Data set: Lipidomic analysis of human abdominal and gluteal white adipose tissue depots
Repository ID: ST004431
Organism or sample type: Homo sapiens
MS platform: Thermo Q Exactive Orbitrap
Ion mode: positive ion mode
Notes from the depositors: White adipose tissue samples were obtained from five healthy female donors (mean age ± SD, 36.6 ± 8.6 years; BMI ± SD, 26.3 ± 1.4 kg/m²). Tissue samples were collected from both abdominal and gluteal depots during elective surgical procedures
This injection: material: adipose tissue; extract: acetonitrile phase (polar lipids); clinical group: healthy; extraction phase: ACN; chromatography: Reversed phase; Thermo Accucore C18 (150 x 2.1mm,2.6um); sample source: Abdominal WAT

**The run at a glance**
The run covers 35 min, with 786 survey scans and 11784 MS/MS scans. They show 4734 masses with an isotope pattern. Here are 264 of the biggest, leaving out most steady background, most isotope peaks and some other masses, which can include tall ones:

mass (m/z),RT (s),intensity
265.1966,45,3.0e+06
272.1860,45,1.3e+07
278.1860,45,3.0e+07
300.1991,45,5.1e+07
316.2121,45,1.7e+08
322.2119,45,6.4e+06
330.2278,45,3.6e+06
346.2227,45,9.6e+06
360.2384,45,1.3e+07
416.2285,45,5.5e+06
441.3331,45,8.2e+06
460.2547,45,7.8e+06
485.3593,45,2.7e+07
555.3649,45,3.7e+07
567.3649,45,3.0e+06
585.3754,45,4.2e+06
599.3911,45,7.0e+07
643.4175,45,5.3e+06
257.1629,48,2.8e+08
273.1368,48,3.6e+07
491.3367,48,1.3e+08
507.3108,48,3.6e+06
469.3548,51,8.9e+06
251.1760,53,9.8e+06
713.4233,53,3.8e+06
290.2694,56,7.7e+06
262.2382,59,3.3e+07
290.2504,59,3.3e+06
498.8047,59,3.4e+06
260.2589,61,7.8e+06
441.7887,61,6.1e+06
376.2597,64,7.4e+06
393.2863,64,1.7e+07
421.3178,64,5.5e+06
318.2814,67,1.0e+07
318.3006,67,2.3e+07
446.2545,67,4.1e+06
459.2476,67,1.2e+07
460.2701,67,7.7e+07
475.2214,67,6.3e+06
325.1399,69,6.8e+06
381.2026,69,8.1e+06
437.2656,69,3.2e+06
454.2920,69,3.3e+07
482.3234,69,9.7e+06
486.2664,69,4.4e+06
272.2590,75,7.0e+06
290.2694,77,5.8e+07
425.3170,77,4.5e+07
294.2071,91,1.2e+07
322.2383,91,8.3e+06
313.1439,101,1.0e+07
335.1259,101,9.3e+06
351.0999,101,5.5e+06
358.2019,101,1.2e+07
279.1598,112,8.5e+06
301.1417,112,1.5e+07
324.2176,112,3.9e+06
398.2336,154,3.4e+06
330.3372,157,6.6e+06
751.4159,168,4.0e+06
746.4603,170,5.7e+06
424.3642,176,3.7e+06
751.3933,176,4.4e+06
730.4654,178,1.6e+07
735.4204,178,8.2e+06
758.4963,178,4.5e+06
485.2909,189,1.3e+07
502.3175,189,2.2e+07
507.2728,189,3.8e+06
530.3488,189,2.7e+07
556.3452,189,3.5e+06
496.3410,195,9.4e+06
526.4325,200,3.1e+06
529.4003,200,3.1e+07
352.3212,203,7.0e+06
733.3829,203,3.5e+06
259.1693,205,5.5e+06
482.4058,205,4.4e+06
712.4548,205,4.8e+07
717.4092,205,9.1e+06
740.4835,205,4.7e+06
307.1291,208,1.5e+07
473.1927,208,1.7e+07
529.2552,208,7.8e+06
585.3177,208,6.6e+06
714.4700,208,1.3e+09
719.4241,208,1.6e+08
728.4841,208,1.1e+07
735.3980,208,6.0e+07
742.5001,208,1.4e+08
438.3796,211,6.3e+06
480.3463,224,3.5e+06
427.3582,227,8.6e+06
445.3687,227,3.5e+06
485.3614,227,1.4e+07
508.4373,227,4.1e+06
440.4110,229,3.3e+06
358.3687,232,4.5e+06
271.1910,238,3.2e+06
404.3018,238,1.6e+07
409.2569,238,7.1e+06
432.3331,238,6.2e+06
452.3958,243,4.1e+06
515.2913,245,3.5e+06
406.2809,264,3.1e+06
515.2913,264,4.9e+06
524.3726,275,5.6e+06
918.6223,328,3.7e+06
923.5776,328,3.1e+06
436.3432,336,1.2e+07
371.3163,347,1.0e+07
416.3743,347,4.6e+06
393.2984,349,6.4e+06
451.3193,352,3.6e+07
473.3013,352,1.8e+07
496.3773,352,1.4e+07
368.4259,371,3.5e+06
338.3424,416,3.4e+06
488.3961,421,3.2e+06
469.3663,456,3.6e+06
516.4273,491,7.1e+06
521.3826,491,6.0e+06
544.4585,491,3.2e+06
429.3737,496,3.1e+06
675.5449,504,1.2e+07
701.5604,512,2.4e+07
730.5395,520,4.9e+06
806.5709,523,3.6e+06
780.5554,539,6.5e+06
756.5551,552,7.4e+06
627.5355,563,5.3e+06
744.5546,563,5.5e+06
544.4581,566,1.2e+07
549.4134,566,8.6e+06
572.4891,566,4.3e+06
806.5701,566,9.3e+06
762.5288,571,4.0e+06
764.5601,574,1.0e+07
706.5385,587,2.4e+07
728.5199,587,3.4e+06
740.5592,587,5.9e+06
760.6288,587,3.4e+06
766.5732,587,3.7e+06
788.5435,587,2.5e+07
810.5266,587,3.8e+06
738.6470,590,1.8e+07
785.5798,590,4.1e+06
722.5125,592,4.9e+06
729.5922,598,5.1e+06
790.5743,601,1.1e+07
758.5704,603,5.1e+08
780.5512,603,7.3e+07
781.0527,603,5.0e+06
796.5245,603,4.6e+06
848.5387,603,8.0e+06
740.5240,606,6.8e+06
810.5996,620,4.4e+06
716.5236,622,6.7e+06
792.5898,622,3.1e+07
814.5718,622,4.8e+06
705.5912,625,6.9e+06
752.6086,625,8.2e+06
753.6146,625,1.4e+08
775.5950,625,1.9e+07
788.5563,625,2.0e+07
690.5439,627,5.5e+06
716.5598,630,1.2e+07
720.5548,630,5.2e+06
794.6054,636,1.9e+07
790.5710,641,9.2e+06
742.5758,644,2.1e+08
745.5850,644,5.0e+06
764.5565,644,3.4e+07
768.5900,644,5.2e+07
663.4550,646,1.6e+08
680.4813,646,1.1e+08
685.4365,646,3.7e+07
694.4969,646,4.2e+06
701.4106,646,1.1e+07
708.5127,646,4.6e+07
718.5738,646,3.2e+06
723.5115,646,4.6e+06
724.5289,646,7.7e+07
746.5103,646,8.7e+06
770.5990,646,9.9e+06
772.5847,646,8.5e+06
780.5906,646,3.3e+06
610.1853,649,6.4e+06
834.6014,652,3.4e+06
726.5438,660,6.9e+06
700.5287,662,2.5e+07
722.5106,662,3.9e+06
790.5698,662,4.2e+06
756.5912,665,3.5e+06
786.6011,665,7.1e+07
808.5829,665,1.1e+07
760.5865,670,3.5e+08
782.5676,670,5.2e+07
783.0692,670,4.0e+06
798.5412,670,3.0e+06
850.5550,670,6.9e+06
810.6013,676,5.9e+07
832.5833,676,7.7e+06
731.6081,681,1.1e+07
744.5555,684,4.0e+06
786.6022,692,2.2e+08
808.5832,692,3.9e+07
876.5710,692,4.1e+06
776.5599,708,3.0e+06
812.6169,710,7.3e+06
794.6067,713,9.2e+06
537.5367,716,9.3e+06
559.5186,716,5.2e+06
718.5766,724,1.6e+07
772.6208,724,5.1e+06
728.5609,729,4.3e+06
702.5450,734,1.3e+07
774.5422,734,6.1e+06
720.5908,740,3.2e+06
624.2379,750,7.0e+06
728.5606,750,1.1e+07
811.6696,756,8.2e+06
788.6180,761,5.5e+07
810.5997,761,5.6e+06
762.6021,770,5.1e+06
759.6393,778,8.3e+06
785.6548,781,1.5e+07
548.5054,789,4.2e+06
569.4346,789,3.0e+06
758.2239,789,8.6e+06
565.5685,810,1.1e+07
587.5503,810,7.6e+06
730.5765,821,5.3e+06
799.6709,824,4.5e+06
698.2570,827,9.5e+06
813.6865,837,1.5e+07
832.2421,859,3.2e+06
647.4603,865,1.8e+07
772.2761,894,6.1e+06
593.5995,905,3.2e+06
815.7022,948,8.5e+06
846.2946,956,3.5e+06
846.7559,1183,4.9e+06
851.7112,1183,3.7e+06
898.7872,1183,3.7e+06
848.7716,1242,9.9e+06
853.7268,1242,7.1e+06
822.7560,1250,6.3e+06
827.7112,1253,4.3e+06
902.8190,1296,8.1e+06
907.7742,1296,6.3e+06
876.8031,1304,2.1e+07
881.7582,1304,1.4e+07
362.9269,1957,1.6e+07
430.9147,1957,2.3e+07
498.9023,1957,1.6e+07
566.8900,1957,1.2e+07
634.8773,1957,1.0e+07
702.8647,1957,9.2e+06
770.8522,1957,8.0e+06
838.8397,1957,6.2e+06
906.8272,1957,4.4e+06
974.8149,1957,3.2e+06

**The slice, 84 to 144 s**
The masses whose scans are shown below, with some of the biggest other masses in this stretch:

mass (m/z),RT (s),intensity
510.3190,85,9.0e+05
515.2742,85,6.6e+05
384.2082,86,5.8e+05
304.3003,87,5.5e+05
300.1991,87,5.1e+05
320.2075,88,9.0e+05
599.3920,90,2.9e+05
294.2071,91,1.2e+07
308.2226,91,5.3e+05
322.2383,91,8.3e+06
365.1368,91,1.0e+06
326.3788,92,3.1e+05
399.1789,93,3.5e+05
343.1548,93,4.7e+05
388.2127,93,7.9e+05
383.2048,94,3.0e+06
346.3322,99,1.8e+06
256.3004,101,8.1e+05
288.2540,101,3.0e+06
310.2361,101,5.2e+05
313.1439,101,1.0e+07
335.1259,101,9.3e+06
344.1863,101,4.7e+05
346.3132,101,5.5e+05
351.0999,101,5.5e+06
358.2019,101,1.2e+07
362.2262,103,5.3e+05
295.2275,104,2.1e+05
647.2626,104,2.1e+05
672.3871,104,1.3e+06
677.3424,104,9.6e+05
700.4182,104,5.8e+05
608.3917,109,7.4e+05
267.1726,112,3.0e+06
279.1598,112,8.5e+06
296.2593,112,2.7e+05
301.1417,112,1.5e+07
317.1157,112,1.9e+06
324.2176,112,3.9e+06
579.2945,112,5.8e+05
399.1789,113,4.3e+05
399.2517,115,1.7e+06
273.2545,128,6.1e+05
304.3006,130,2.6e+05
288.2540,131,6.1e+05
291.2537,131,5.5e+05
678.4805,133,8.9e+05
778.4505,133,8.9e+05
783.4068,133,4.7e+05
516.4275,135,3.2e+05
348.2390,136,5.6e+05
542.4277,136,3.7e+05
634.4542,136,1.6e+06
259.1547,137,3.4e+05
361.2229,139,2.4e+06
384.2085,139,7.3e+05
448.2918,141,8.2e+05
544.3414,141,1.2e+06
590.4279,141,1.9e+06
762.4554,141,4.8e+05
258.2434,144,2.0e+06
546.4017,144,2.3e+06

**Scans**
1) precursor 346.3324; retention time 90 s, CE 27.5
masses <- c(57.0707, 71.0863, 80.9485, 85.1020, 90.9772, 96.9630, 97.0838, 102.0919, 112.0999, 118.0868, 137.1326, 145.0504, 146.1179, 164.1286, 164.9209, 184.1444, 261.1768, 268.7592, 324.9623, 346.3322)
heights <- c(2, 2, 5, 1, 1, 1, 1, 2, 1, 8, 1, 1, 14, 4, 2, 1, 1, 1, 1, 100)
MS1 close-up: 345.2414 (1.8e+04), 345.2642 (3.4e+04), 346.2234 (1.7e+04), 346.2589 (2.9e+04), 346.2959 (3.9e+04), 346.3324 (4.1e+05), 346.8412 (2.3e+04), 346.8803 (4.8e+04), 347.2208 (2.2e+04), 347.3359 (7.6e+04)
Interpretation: C20H44NO3+; most likely C20H43NO3 as [M+H]+. No structure assigned. Confidence 0.72.
Chance of each structure for C20H43NO3 [M+H]+:
  7% CC(C)CCCCCCCCCCOCCCN(CCO)CCO
  4% CCCCCCCCCCCCCOCCCN(CCO)CCO (in silico)
  89% none of these
Fragment ions:
  57.0707 = C4H9+
  71.0863 = C5H11+
  85.1020 = C6H13+
  102.0919 = C5H12NO+
  118.0868 = C5H12NO2+
  137.1326 = C10H17+
  146.1179 = C7H16NO2+
  164.1286 = C7H18NO3+
  346.3322 = C20H44NO3+ precursor

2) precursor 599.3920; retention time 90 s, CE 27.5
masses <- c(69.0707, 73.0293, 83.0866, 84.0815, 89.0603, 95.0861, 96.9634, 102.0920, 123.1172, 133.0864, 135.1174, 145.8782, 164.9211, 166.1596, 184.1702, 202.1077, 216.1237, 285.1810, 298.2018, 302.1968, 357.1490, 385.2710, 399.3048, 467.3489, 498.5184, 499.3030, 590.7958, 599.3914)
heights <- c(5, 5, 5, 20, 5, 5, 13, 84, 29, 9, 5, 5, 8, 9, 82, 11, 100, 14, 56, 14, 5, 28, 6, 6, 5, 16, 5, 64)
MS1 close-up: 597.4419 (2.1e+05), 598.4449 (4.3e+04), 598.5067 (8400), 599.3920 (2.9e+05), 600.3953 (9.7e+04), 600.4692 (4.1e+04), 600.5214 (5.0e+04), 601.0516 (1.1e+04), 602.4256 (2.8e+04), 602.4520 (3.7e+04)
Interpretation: Ion formula probably C31H55N2O9+. Confidence 0.67.
Fragment ions:
  69.0707 = C5H9+
  73.0293 = C3H5O2+
  83.0866 = C6H11+
  84.0815 = C5H10N+
  95.0861 = C7H11+
  102.0920 = C5H12NO+
  123.1172 = C9H15+
  135.1174 = C10H15+
  166.1596 = C11H20N+
  184.1702 = C11H22NO+
  202.1077 = C9H16NO4+
  216.1237 = C10H18NO4+
  285.1810 = C14H25N2O4+
  298.2018 = C16H28NO4+
  302.1968 = C15H28NO5+
  385.2710 = C20H37N2O5+
  467.3489 = C26H47N2O5+
  499.3030 = C25H43N2O8+
  599.3914 = C31H55N2O9+ precursor

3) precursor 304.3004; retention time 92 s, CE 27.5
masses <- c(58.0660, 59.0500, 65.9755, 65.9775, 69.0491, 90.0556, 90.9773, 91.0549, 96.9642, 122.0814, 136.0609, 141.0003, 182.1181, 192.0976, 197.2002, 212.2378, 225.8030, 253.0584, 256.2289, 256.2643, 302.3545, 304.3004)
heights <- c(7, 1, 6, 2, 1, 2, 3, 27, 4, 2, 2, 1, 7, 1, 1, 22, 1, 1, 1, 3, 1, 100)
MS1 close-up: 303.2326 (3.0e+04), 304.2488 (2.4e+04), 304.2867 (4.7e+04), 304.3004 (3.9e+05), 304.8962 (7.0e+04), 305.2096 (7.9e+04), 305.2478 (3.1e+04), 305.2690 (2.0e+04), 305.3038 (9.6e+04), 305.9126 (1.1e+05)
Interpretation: Tentatively Benzododecinium, CCCCCCCCCCCC[N+](C)(C)Cc1ccccc1 or a related isomer (C21H38N, [M]+). Confidence 0.52. Class: Benzene and substituted derivatives. This scan alone may not settle the call.
Fragment ions:
  58.0660 = C3H8N+
  91.0549 = C7H7+
  212.2378 = C14H30N+ loss of C7H8
  304.3004 = C21H38N+ precursor

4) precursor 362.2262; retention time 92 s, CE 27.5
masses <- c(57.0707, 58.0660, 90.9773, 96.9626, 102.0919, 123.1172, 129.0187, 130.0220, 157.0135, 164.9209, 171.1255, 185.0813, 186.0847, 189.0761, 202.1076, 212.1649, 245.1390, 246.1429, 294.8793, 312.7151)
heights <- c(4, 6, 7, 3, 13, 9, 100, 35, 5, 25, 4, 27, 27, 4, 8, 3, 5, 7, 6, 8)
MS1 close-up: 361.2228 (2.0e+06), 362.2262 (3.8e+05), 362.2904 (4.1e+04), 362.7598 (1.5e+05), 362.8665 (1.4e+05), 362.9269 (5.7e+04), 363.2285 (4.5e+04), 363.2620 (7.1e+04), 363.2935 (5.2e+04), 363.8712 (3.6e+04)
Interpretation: Likely Tributyl citrate, CCCCOC(=O)CC(O)(CC(=O)OCCCC)C(=O)OCCCC (C18H32O7, [M+H]+). Confidence 0.77. Class: Carboxylic acids and derivatives. What was isolated is the M+1 isotope of that ion.

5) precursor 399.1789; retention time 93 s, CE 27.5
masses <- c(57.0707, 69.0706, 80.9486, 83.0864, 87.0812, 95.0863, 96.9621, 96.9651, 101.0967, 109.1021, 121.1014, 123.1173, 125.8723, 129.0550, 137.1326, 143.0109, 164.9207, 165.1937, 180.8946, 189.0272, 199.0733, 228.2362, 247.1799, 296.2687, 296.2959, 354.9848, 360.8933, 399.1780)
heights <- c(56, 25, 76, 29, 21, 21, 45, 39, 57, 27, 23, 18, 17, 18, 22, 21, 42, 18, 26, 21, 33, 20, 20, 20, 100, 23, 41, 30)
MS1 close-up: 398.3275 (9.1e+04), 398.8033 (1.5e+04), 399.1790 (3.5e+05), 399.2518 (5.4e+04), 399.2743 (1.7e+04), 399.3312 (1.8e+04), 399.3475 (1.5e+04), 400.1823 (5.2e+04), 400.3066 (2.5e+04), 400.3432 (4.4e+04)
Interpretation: Ion formula C18H32KO7+; adduct and structure open. This ion alone may not settle the call. Some main peaks are unassigned, so the spectrum may be mixed.

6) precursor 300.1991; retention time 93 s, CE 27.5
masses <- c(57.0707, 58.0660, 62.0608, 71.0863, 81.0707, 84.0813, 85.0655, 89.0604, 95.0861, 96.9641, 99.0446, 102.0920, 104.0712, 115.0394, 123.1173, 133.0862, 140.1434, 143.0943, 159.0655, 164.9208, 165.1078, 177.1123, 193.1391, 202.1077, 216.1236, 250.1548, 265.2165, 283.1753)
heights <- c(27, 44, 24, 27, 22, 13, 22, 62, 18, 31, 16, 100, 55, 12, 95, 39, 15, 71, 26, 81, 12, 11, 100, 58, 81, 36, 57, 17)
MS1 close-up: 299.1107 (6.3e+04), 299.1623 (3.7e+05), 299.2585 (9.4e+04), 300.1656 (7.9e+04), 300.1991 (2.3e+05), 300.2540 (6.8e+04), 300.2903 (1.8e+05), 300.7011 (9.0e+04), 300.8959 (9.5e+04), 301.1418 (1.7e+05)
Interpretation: Small ions: 140.1434 C9H18N+, 123.1173 C9H15+, 104.0712 C4H10NO2+, 102.0920 C5H12NO+, 99.0446 C5H7O2+, 95.0861 C7H11+, 89.0604 C4H9O2+, 85.0655 C5H9O+, 84.0813 C5H10N+, 81.0707 C6H9+. The spectrum may be mixed.

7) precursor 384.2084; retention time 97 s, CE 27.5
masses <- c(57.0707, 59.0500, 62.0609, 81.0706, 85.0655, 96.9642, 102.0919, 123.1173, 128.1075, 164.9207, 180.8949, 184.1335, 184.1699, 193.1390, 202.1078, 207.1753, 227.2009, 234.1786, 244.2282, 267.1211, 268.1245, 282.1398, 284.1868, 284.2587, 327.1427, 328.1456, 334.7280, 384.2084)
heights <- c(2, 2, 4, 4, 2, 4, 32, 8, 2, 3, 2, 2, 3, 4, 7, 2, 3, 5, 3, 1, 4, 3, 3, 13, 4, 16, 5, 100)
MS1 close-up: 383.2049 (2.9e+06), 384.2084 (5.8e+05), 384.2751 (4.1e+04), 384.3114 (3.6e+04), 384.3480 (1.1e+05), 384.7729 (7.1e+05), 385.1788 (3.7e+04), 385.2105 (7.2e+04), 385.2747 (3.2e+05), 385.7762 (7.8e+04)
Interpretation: Ion formula C18H32NaO7+; adduct and structure open. What was isolated is the M+1 isotope of that ion.

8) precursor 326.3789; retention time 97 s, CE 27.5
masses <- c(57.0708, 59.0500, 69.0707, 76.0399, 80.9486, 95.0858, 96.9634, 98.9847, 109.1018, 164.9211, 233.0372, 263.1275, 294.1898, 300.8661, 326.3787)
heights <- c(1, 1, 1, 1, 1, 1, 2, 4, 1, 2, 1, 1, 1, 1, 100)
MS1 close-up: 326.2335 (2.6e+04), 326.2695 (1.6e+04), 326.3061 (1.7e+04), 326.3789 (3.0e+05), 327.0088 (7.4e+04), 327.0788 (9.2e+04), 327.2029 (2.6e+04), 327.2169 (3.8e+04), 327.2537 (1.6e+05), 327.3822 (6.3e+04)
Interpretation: Ion formula probably C22H48N+. This scan alone may not settle the call.

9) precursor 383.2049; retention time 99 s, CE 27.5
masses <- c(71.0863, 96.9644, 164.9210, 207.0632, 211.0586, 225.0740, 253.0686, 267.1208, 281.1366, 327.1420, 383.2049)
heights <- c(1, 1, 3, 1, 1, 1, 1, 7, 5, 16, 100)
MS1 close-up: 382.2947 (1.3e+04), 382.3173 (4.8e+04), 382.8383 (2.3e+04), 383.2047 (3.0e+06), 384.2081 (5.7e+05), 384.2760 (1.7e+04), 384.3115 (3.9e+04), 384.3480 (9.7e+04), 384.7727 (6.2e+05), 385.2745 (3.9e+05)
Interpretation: Likely Tributyl citrate, CCCCOC(=O)CC(O)(CC(=O)OCCCC)C(=O)OCCCC (C18H32O7, [M+Na]+). Confidence 0.88. Class: Carboxylic acids and derivatives.
Chance of each structure for C18H32O7 [M+Na]+:
  88% Tributyl citrate, CCCCOC(=O)CC(O)(CC(=O)OCCCC)C(=O)OCCCC
  6% tris(2-methylpropyl) 2-hydroxypropane-1,2,3-tricarboxylate, CC(C)COC(=O)CC(O)(CC(=O)OCC(C)C)C(=O)OCC(C)C
  6% none of these
Fragment ions:
  207.0632 = C9H12NaO4+
  225.0740 = C9H14NaO5+
  253.0686 = C10H14NaO6+
  267.1208 = C12H20NaO5+
  281.1366 = C13H22NaO5+
  327.1420 = C14H24NaO7+ loss of C4H8
  383.2049 = C18H32NaO7+ precursor

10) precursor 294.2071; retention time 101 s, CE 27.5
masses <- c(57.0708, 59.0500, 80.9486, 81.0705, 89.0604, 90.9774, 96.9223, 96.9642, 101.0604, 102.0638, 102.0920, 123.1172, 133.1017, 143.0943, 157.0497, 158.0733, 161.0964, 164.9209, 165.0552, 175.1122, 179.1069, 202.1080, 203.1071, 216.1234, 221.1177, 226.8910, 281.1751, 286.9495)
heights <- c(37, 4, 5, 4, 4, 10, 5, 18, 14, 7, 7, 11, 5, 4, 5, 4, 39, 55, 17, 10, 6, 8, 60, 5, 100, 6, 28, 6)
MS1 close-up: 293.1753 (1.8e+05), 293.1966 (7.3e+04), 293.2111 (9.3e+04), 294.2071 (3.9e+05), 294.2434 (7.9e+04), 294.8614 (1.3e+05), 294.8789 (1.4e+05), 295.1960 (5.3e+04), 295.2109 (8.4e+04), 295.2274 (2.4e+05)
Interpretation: C17H28NO3+; most likely C17H24O3 as [M+NH4]+. No structure assigned. Confidence 0.81. Class: Benzene and substituted derivatives. This scan alone may not settle the call.
Fragment ions:
  57.0708 = C4H9+
  81.0705 = C6H9+
  101.0604 = C5H9O2+
  123.1172 = C9H15+
  133.1017 = C10H13+
  161.0964 = C11H13O+
  165.0552 = C9H9O3+
  175.1122 = C12H15O+
  179.1069 = C11H15O2+
  221.1177 = C13H17O3+ loss of C4H11N

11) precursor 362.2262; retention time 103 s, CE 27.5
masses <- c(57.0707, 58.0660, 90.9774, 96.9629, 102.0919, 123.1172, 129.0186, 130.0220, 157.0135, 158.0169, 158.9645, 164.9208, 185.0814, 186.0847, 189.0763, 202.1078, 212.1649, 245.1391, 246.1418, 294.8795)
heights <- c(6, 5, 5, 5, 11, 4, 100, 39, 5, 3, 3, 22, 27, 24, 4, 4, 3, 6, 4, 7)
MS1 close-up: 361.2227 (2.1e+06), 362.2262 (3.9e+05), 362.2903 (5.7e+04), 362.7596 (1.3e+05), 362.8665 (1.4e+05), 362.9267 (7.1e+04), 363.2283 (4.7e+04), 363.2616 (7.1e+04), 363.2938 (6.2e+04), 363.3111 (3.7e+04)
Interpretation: Likely Tributyl citrate, CCCCOC(=O)CC(O)(CC(=O)OCCCC)C(=O)OCCCC (C18H32O7, [M+H]+). Confidence 0.77. Class: Carboxylic acids and derivatives. What was isolated is the M+1 isotope of that ion.

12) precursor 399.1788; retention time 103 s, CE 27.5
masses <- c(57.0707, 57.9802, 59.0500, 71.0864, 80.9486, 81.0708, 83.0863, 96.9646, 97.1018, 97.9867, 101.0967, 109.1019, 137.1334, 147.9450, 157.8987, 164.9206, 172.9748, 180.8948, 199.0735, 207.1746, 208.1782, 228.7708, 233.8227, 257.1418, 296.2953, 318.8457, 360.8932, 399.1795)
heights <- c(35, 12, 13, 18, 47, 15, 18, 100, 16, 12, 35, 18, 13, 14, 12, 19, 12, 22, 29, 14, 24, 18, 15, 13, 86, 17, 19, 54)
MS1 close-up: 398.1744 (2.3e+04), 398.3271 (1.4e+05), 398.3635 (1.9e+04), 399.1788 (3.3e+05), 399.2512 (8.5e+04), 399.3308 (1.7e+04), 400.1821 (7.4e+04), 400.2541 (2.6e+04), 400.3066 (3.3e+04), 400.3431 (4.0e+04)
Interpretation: Ion formula C18H32KO7+; adduct and structure open. This ion alone may not settle the call. Some main peaks are unassigned, so the spectrum may be mixed.

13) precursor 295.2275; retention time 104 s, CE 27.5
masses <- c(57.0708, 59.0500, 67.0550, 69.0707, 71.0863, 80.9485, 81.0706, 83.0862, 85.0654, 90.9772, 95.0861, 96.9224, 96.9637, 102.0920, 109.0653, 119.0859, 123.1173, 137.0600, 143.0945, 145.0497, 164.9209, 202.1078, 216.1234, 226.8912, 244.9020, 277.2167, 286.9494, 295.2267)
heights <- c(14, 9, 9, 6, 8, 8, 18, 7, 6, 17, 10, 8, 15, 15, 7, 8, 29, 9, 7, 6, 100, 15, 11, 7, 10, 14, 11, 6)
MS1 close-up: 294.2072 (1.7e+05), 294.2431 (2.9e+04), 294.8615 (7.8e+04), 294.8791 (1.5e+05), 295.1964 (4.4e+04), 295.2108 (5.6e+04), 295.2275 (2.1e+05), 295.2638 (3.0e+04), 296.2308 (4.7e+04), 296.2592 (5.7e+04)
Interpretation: Ion formula C18H31O3+; adduct and structure open. Some main peaks are unassigned, so the spectrum may be mixed. The spectrum may be mixed.

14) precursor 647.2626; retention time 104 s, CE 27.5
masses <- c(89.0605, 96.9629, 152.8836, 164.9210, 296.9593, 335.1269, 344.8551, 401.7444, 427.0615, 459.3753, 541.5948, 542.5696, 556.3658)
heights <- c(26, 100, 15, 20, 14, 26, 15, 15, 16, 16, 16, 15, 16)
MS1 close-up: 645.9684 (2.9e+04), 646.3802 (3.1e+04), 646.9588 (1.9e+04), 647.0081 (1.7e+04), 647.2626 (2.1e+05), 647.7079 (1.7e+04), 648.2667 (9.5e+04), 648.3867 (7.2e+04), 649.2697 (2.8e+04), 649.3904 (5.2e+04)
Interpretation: Ion formula probably C38H40NaO8+. This ion alone may not settle the call. Some main peaks are unassigned, so the spectrum may be mixed.

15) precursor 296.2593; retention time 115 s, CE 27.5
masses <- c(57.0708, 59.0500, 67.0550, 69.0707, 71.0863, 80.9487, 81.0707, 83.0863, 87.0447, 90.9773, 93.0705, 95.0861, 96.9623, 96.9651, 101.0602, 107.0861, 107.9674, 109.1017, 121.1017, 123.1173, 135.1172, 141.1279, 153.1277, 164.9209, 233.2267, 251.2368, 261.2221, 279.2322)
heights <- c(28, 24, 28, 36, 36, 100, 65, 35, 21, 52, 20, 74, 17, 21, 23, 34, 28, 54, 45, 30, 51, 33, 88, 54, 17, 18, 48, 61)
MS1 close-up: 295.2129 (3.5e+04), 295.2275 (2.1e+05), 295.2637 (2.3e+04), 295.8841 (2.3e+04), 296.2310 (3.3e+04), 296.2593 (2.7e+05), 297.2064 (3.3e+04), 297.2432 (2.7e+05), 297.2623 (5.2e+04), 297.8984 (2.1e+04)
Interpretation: Ion formula C18H34NO2+; adduct and structure open. Confidence 0.99.
Fragment ions:
  57.0708 = C4H9+
  59.0500 = C3H7O+
  67.0550 = C5H7+
  69.0707 = C5H9+
  71.0863 = C5H11+
  81.0707 = C6H9+
  83.0863 = C6H11+
  87.0447 = C4H7O2+
  93.0705 = C7H9+
  95.0861 = C7H11+
  101.0602 = C5H9O2+
  107.0861 = C8H11+
  109.1017 = C8H13+
  121.1017 = C9H13+
  123.1173 = C9H15+
  135.1172 = C10H15+
  141.1279 = C9H17O+
  153.1277 = C10H17O+
  233.2267 = C17H29+ loss of CH5NO2
  251.2368 = C17H31O+ loss of CH3NO
  261.2221 = C18H29O+ loss of H2O + NH3
  279.2322 = C18H31O2+ loss of NH3

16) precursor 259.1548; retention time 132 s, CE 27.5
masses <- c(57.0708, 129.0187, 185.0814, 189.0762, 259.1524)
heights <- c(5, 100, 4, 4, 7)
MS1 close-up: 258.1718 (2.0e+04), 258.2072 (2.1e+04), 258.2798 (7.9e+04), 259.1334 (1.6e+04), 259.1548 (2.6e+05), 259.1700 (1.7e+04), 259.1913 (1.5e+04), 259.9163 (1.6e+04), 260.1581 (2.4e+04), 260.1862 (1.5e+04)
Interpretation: C13H23O5+; most likely C13H22O5 as [M+H]+. No structure assigned. Confidence 0.97.
Chance of each structure for C13H22O5 [M+H]+:
  9% bis(2-methylpropyl) 3-oxopentanedioate, CC(C)COC(=O)CC(=O)CC(=O)OCC(C)C
  8% dibutyl 3-oxopentanedioate, CCCCOC(=O)CC(=O)CC(=O)OCCCC
  6% dibutyl 2-acetylpropanedioate, CCCCOC(=O)C(C(C)=O)C(=O)OCCCC
  5% bis(2-methylpropyl) 2-acetylpropanedioate, CC(=O)C(C(=O)OCC(C)C)C(=O)OCC(C)C
  72% none of these
Fragment ions:
  57.0708 = C4H9+
  129.0187 = C5H5O4+
  185.0814 = C9H13O4+ loss of C4H10O
  259.1524 = C13H23O5+ precursor

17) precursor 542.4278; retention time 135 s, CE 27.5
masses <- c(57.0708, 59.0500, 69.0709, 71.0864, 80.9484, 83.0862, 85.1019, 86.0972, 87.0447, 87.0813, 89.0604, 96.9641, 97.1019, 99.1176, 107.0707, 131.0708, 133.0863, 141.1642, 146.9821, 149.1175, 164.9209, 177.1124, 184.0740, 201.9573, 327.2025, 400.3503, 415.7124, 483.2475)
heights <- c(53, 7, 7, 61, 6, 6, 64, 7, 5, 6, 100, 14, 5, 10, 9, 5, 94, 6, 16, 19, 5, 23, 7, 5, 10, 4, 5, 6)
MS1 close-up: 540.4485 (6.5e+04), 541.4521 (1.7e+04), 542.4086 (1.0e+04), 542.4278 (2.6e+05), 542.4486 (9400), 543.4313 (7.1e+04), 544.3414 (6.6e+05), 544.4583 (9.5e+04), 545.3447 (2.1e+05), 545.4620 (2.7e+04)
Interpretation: Tentatively CCCCCCCCCCCOCCOCCOCCOCCOCCOCCOCCOCCO or a related isomer (C27H56O9, [M+NH4]+). Confidence 0.57. Class: Organooxygen compounds.
Fragment ions:
  57.0708 = C4H9+
  59.0500 = C3H7O+
  69.0709 = C5H9+
  71.0864 = C5H11+
  83.0862 = C6H11+
  85.1019 = C6H13+
  87.0447 = C4H7O2+
  87.0813 = C5H11O+
  89.0604 = C4H9O2+
  97.1019 = C7H13+
  99.1176 = C7H15+
  107.0707 = C4H11O3+
  131.0708 = C6H11O3+
  133.0863 = C6H13O3+
  141.1642 = C10H21+
  149.1175 = C7H17O3+
  177.1124 = C8H17O4+
  327.2025 = C14H31O8+

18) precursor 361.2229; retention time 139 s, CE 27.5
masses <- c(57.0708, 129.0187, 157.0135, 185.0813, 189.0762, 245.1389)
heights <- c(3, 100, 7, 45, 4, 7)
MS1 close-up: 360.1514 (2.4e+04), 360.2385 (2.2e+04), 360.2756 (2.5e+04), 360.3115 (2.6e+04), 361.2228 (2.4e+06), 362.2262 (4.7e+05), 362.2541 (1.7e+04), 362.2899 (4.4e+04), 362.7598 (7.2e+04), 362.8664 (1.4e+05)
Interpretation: C18H32O7, seen as [M+H]+. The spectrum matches Tributyl citrate, CCCCOC(=O)CC(O)(CC(=O)OCCCC)C(=O)OCCCC (MSI level 2). Belongs to Organic acids and derivatives / Carboxylic acids and derivatives.
Fragment ions:
  57.0708 = C4H9+ (piece *CCCC)
  129.0187 = C5H5O4+
  157.0135 = C6H5O5+
  185.0813 = C9H13O4+

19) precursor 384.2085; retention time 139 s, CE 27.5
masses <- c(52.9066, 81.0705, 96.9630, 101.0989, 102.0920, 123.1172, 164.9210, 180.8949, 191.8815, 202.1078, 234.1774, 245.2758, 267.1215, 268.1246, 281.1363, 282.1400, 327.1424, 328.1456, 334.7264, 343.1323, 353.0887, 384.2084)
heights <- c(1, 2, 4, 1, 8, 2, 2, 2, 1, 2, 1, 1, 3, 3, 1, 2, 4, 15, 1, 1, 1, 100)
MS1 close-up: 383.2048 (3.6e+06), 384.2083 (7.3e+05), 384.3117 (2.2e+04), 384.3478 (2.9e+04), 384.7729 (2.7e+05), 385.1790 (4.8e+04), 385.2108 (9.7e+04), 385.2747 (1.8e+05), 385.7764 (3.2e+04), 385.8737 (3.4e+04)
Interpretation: Ion formula C18H32NaO7+; adduct and structure open. What was isolated is the M+1 isotope of that ion.

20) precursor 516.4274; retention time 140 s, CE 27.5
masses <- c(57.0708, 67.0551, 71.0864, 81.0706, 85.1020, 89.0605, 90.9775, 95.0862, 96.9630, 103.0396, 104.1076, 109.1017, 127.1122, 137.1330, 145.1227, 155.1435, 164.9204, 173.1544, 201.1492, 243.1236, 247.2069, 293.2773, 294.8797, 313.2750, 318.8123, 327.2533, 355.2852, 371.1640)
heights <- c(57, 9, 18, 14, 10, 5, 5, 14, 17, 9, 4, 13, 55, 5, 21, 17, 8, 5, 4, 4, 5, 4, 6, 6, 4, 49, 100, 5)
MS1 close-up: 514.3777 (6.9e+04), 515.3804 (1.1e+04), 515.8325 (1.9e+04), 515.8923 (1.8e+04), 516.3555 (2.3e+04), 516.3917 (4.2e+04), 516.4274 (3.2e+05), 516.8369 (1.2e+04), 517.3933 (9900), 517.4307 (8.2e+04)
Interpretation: C29H58NO6+; most likely C29H54O6 as [M+NH4]+. No structure assigned. Confidence 0.98. Class: Glycerolipids.
Fragment ions:
  57.0708 = C4H9+
  67.0551 = C5H7+
  71.0864 = C5H11+
  81.0706 = C6H9+
  85.1020 = C6H13+
  95.0862 = C7H11+
  103.0396 = C4H7O3+
  109.1017 = C8H13+
  127.1122 = C8H15O+
  137.1330 = C10H17+
  145.1227 = C8H17O2+
  155.1435 = C10H19O+
  173.1544 = C10H21O2+
  201.1492 = C11H21O3+
  243.1236 = C12H19O5+
  247.2069 = C17H27O+
  313.2750 = C19H37O3+
  327.2533 = C19H35O4+
  355.2852 = C21H39O4+

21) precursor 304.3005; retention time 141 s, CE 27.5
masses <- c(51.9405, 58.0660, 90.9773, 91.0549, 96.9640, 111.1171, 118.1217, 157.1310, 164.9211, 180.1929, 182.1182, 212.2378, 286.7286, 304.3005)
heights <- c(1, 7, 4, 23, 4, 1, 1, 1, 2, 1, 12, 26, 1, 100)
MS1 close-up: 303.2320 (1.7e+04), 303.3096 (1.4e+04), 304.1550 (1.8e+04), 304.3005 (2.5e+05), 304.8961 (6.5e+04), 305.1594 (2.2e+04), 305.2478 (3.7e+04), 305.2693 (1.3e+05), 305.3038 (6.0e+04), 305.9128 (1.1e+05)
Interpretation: [M]+ of C21H38N: Benzododecinium, CCCCCCCCCCCC[N+](C)(C)Cc1ccccc1, or an isomer much like it. Confidence 0.98.
Fragment ions:
  58.0660 = C3H8N+
  91.0549 = C7H7+
  212.2378 = C14H30N+ loss of C7H8
  304.3005 = C21H38N+ precursor

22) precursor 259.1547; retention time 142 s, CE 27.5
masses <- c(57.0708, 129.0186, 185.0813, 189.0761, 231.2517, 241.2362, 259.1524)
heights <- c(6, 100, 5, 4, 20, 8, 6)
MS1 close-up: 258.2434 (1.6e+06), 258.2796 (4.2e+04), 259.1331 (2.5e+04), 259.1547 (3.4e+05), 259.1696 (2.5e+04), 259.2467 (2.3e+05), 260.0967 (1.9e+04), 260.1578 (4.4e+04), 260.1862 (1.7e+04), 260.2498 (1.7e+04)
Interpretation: C13H23O5+; most likely C13H22O5 as [M+H]+. No structure assigned. Confidence 0.93. Class: Keto acids and derivatives.
Chance of each structure for C13H22O5 [M+H]+:
  6% bis(2-methylpropyl) 3-oxopentanedioate, CC(C)COC(=O)CC(=O)CC(=O)OCC(C)C
  5% dibutyl 2-acetylpropanedioate, CCCCOC(=O)C(C(C)=O)C(=O)OCCCC
  3% dibutyl 3-oxopentanedioate, CCCCOC(=O)CC(=O)CC(=O)OCCCC
  86% none of these
Fragment ions:
  57.0708 = C4H9+
  129.0186 = C5H5O4+
  185.0813 = C9H13O4+ loss of C4H10O
  259.1524 = C13H23O5+ precursor

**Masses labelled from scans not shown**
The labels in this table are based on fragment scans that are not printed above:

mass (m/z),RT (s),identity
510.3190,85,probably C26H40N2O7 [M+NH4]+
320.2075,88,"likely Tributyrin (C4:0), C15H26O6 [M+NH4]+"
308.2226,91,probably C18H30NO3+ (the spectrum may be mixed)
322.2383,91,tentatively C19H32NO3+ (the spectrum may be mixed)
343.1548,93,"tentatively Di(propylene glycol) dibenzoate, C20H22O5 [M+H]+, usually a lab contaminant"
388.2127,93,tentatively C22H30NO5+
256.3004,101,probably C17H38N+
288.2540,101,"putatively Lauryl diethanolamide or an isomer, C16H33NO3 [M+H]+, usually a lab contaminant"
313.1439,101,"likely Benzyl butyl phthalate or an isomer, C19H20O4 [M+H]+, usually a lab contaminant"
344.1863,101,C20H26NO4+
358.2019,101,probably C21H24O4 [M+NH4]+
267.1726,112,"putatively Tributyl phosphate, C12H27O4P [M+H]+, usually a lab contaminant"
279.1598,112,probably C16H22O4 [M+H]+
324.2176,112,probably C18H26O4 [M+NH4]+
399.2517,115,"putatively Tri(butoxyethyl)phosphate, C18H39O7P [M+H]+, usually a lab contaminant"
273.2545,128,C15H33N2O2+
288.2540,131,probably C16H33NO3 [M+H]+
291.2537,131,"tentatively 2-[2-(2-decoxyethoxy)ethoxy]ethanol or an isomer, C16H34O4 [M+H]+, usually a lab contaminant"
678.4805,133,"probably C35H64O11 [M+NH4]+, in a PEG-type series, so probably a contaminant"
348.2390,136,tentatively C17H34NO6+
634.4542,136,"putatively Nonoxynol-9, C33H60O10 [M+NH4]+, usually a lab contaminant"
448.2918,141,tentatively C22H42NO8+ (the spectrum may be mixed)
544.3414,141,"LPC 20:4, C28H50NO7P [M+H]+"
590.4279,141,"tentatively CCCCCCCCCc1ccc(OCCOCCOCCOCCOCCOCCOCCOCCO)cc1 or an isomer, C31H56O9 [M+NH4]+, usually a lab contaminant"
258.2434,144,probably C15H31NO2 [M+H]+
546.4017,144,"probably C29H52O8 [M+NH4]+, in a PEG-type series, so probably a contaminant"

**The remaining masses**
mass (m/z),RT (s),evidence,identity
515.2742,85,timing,probably [M+Na]+ of the molecule that gives 510.3190 (C26H40N2O7)
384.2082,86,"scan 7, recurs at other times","perhaps an isotope peak of C18H32NaO7+ (perhaps background, or a peak's tail)"
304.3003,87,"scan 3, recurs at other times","tentatively Benzododecinium or an isomer, C21H38N [M]+, usually a lab contaminant (perhaps background, or a peak's tail)"
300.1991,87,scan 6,unlabelled
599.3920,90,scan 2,tentatively C31H55N2O9+
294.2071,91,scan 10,probably C17H24O3 [M+NH4]+
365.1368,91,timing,"probably [M+Na]+ of the molecule that gives 343.1548 (tentatively Di(propylene glycol) dibenzoate), usually a lab contaminant"
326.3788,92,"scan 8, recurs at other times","tentatively C22H48N+ (perhaps background, or a peak's tail)"
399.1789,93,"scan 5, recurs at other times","probably C18H32KO7+ (the spectrum may be mixed) (perhaps background, or a peak's tail)"
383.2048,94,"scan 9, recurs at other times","likely Tributyl citrate, C18H32O7 [M+Na]+, usually a lab contaminant (perhaps background, or a peak's tail)"
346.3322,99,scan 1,probably C20H43NO3 [M+H]+
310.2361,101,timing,"probably [M+Na]+ of the molecule that gives 288.2540 (putatively Lauryl diethanolamide or an isomer), usually a lab contaminant"
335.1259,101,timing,"probably [M+Na]+ of the molecule that gives 313.1439 (likely Benzyl butyl phthalate or an isomer), usually a lab contaminant"
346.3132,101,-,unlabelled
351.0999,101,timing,"probably [M+K]+ of the molecule that gives 313.1439 (likely Benzyl butyl phthalate or an isomer), usually a lab contaminant"
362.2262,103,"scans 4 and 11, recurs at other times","perhaps an isotope peak of C18H33O7+ (perhaps background, or a peak's tail)"
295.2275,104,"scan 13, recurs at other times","probably C18H31O3+ (the spectrum may be mixed) (perhaps background, or a peak's tail)"
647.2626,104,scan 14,tentatively C38H40NaO8+ (the spectrum may be mixed)
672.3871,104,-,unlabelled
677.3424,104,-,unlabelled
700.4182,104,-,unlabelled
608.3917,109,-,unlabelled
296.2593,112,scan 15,C18H34NO2+
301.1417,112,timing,probably [M+Na]+ of the molecule that gives 279.1598 (C16H22O4)
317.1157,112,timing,probably [M+K]+ of the molecule that gives 279.1598 (C16H22O4)
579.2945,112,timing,probably [2M+Na]+ of the molecule that gives 279.1598 (C16H22O4)
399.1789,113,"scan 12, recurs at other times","probably C18H32KO7+ (the spectrum may be mixed) (perhaps background, or a peak's tail)"
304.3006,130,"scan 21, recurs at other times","Benzododecinium or an isomer, C21H38N [M]+, usually a lab contaminant (perhaps background, or a peak's tail)"
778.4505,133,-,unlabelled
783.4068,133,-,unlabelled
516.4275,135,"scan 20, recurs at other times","probably C29H54O6 [M+NH4]+ (perhaps background, or a peak's tail)"
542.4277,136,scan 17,"tentatively CCCCCCCCCCCOCCOCCOCCOCCOCCOCCOCCOCCO or an isomer, C27H56O9 [M+NH4]+, usually a lab contaminant"
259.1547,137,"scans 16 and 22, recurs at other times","probably C13H22O5 [M+H]+ (perhaps background, or a peak's tail)"
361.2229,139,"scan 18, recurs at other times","putatively Tributyl citrate, C18H32O7 [M+H]+, usually a lab contaminant (perhaps background, or a peak's tail)"
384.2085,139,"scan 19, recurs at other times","perhaps an isotope peak of C18H32NaO7+ (perhaps background, or a peak's tail)"
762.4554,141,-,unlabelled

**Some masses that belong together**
- At 85 s, 2 masses probably come from one molecule, C26H40N2O7: 510.3190 [M+NH4]+ and 515.2742 [M+Na]+.
- At 93 s, 2 masses probably come from one molecule, tentatively Di(propylene glycol) dibenzoate (C20H22O5), usually a lab contaminant: 343.1548 [M+H]+ and 365.1368 [M+Na]+.
- At 101 s, 3 masses probably come from one molecule, likely Benzyl butyl phthalate or an isomer (C19H20O4), usually a lab contaminant: 313.1439 [M+H]+, 335.1259 [M+Na]+ and 351.0999 [M+K]+.
- At 101 s, 2 masses probably come from one molecule, putatively Lauryl diethanolamide or an isomer (C16H33NO3), usually a lab contaminant: 288.2540 [M+H]+ and 310.2361 [M+Na]+.
- At 112 s, 4 masses probably come from one molecule, C16H22O4: 279.1598 [M+H]+, 301.1417 [M+Na]+, 317.1157 [M+K]+ and 579.2945 [2M+Na]+.